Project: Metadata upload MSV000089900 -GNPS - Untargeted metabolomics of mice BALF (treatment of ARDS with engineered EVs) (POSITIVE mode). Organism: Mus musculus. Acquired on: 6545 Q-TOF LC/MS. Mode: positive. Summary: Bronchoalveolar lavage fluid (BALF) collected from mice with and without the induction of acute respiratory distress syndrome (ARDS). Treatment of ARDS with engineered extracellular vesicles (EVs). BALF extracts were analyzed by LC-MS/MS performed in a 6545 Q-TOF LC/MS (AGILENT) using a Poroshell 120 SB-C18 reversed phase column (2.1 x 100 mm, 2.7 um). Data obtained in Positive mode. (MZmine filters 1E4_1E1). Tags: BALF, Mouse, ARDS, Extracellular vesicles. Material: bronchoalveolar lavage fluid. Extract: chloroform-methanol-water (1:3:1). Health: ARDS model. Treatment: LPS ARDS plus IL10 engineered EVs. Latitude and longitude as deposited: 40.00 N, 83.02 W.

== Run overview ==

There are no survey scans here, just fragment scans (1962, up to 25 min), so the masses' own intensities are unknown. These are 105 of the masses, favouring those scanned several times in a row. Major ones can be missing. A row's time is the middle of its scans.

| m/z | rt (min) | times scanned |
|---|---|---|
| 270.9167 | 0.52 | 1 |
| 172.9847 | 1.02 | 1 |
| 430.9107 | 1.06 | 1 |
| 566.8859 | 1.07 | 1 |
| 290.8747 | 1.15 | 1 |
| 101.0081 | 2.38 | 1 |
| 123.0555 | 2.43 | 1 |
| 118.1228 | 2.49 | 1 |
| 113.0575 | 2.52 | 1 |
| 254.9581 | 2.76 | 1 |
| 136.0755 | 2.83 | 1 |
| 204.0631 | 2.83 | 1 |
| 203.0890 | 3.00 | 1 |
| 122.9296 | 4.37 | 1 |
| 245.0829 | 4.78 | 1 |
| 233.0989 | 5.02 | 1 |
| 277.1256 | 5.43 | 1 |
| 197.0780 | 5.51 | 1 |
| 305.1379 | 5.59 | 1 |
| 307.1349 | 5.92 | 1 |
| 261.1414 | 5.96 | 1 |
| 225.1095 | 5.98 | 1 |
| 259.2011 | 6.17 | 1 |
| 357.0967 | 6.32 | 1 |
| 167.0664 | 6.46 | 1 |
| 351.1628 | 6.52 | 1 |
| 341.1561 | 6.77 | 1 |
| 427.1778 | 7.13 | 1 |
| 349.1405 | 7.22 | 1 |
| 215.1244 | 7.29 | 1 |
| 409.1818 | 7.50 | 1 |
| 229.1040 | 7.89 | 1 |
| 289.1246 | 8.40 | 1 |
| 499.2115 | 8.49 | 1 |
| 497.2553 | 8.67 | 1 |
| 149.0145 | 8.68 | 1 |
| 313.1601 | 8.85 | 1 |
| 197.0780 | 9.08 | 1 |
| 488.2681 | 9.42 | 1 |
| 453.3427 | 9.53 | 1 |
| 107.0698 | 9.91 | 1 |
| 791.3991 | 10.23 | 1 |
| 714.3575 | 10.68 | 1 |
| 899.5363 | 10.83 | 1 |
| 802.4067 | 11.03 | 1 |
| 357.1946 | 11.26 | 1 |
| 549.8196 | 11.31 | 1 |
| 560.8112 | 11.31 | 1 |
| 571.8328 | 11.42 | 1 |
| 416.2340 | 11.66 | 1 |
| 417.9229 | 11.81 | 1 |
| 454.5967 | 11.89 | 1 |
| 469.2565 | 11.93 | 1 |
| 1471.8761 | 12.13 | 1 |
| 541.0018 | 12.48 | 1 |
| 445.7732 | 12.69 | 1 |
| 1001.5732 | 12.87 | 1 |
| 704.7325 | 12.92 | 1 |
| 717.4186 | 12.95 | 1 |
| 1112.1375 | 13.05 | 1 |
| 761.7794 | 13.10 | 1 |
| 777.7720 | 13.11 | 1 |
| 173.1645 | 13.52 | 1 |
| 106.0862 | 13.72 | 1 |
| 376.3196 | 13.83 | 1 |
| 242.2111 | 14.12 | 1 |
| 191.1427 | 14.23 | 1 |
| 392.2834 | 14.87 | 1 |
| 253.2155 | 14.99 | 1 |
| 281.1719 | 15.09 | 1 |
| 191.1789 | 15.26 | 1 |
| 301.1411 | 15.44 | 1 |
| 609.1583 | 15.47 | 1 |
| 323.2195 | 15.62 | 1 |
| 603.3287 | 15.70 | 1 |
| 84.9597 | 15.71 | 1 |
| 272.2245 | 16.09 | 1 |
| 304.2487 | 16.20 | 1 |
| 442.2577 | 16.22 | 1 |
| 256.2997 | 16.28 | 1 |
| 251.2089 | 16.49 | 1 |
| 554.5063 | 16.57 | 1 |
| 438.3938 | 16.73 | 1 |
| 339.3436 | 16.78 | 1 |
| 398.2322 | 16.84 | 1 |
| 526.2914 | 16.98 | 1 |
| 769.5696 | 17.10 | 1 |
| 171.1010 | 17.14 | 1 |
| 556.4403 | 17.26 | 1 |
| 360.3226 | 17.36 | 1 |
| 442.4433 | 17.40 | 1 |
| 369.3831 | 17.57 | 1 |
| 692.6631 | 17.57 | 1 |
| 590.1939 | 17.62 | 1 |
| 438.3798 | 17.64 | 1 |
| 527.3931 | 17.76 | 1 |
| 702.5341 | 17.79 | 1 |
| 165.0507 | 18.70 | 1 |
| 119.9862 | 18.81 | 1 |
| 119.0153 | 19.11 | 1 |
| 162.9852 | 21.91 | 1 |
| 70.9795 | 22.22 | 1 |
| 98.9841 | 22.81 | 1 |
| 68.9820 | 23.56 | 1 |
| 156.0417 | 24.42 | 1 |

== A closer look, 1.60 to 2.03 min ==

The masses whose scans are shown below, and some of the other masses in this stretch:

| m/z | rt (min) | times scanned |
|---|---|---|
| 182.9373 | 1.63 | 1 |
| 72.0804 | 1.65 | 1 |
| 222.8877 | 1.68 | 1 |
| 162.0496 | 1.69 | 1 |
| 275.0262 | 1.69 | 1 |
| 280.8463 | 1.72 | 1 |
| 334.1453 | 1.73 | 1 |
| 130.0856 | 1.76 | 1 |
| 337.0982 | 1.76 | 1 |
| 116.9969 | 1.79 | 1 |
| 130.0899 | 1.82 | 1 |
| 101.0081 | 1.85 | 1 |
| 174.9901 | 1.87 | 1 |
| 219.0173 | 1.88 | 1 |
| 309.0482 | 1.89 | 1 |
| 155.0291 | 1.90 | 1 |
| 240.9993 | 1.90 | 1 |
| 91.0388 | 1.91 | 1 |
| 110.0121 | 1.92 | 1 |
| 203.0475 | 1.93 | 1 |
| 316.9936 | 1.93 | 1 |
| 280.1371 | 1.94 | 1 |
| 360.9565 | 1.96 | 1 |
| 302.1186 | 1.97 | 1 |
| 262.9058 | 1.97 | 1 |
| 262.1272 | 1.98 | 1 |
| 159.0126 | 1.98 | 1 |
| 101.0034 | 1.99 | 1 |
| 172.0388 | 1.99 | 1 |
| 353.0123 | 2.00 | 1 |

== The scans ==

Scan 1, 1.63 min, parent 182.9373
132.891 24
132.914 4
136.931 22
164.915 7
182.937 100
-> Tentative composition C5H2ClNaO2P+.

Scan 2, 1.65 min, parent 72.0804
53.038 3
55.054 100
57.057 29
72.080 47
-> The ion is C4H10N+. A better scan would help confirm this.
Peak formulas, by exact mass:
- m/z 72.080 precursor
- m/z 55.054 C4H7+ (loss of NH3)

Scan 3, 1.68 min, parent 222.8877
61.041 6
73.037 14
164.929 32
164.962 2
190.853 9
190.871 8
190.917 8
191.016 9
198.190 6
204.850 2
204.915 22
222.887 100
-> Likely inorganic or metal-containing ion. A better scan would help confirm this.

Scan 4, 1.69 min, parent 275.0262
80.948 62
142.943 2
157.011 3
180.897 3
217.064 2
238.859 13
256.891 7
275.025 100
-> Likely inorganic or metal-containing ion.

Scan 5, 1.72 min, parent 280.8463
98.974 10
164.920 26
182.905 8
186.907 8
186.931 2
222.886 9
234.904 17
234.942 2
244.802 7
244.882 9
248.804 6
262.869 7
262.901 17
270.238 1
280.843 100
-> Likely inorganic or metal-containing ion. A better scan would help confirm this.

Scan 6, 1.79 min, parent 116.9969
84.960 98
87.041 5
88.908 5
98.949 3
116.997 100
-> Likely inorganic or metal-containing ion. A better scan would help confirm this.

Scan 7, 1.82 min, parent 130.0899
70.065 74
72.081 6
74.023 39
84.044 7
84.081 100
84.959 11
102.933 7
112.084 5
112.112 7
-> Unknown.

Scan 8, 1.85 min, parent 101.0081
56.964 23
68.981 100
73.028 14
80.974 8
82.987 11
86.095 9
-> Likely inorganic or metal-containing ion.

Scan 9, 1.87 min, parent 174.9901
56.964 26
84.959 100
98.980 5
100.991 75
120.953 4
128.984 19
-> Reads as calcium adduct ion (CaC4H7O5+).

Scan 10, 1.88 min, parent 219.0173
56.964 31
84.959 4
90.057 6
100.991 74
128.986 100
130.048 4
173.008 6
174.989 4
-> Reads as calcium adduct ion (CaC6H11O6+).

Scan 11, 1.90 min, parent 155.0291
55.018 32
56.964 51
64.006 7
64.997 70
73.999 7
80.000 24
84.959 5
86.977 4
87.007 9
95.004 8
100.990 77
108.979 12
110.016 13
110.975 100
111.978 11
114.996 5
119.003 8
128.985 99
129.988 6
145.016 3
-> No confident match or formula.

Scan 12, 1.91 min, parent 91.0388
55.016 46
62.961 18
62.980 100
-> Ion C3H7O3+, likely [M+H]+ of C3H6O3; structure open. Much of the strong signal is not assigned to this ion.

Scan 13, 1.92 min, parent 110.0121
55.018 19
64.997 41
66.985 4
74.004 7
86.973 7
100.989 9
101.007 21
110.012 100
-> Likely inorganic or metal-containing ion. A better scan would help confirm this.

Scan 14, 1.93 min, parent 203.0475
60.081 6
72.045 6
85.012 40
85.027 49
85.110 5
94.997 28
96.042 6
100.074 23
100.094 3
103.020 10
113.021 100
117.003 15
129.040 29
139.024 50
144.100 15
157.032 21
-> No annotation.

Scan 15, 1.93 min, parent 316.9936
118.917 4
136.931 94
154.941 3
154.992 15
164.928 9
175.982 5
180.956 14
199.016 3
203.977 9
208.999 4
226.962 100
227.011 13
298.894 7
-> Likely inorganic or metal-containing ion.

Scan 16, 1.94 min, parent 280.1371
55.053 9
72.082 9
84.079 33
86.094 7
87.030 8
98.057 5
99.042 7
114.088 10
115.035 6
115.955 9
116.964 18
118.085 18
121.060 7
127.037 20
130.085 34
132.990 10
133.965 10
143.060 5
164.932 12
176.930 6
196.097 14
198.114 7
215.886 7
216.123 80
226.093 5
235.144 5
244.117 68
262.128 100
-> Tentatively CC(C)C(NC(C=O)C(O)C(O)C(O)CO)C(=O)O or a related isomer (C11H21NO7, [M+H]+). Likely class: Carboxylic acids and derivatives. A better scan would help confirm this.
Peak formulas, by exact mass:
- m/z 262.128 C11H20NO6+ (loss of H2O)
- m/z 244.117 C11H18NO5+ (loss of 2 H2O)
- m/z 226.093 C7H16NO7+ (loss of C4H6)
- m/z 216.123 C10H18NO4+ (loss of CH2O2 + H2O)
- m/z 196.097 C10H14NO3+
- m/z 130.085 C6H12NO2+ (loss of C5H10O5)
- m/z 127.037 C6H7O3+
- m/z 118.085 C5H12NO2+ (loss of C6H10O5)
- m/z 84.079 C5H10N+ (loss of C6H12O7)
- m/z 55.053 C4H7+
Structure candidates for C11H21NO7 [M+H]+, most likely first:
- CC(C)C(NC(C=O)C(O)C(O)C(O)CO)C(=O)O, p=0.35
- N-(1-deoxy-fructopyranos-1-yl)-valine betaine, CC(C)C(NCC1(O)OCC(O)C(O)C1O)C(=O)O, p=0.06
- CC(C)C(N)C(=O)OCC1(O)OC(CO)C(O)C1O, p=0.04
- something else, p=0.55

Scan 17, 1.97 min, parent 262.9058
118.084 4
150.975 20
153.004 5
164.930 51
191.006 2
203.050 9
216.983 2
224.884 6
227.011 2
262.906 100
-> Likely inorganic or metal-containing ion. A better scan would help confirm this.

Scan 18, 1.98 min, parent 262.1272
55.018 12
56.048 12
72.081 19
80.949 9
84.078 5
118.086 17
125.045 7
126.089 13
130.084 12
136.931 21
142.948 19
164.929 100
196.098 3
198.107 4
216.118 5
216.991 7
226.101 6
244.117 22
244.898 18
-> Comes out with scan 16, and the two masses fit one molecule, C11H21NO7, as [M+H]+ there and [M+H-H2O]+ here. So this ion is probably C11H20NO6+.

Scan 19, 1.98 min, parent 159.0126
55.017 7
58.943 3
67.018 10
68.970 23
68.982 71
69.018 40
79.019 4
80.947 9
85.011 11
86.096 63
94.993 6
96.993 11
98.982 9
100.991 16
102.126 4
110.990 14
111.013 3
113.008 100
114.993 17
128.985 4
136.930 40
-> Mass differences fit CH2O2 to 113.008, C2H2O3 to 85.011.

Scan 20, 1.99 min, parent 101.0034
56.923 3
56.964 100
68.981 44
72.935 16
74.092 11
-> Likely inorganic or metal-containing ion.

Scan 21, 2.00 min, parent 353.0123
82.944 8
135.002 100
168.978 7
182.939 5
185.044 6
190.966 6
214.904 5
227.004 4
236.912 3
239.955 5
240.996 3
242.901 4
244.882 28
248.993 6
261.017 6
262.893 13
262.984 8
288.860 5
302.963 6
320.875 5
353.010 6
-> Likely inorganic or metal-containing ion.

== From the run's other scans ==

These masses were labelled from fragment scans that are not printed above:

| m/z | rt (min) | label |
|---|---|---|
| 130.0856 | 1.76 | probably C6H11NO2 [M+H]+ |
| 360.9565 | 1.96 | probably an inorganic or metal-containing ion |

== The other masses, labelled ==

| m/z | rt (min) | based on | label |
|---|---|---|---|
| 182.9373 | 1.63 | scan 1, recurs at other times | tentatively C5H2ClNaO2P+ (perhaps background, or a peak's tail) |
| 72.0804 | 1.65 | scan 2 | probably C4H10N+ |
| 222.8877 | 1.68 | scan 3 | probably an inorganic or metal-containing ion |
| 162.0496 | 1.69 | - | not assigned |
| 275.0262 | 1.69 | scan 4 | probably an inorganic or metal-containing ion |
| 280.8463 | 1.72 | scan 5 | probably an inorganic or metal-containing ion |
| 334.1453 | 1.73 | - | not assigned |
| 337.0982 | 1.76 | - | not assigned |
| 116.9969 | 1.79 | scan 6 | probably an inorganic or metal-containing ion |
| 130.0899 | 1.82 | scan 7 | not assigned |
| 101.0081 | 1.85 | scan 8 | probably an inorganic or metal-containing ion |
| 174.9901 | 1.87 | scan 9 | probably a calcium adduct ion |
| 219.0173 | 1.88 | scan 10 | probably a calcium adduct ion |
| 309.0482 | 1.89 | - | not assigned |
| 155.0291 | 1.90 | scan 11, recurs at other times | not assigned (perhaps background, or a peak's tail) |
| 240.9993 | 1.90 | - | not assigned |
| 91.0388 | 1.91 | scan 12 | probably C3H6O3 [M+H]+ (the spectrum may be mixed) |
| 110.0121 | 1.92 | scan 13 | probably an inorganic or metal-containing ion |
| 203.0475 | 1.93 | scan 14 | not assigned |
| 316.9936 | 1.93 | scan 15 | probably an inorganic or metal-containing ion |
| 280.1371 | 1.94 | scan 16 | tentatively CC(C)C(NC(C=O)C(O)C(O)C(O)CO)C(=O)O or an isomer, C11H21NO7 [M+H]+ |
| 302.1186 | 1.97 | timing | probably [M+Na]+ of the molecule that gives 280.1371 (tentatively CC(C)C(NC(C=O)C(O)C(O)C(O)CO)C(=O)O or an isomer) |
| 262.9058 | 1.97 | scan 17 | probably an inorganic or metal-containing ion |
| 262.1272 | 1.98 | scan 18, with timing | probably [M+H-H2O]+ of the molecule that gives 280.1371 (tentatively CC(C)C(NC(C=O)C(O)C(O)C(O)CO)C(=O)O or an isomer) |
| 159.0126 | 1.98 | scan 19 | not assigned |
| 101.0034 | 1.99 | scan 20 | probably an inorganic or metal-containing ion |
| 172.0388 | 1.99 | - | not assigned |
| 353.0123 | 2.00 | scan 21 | probably an inorganic or metal-containing ion |

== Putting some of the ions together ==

- At 1.94 min, 3 masses probably come from one molecule, tentatively CC(C)C(NC(C=O)C(O)C(O)C(O)CO)C(=O)O or an isomer (C11H21NO7): 280.1371 [M+H]+, 302.1186 [M+Na]+ and 262.1272 [M+H-H2O]+.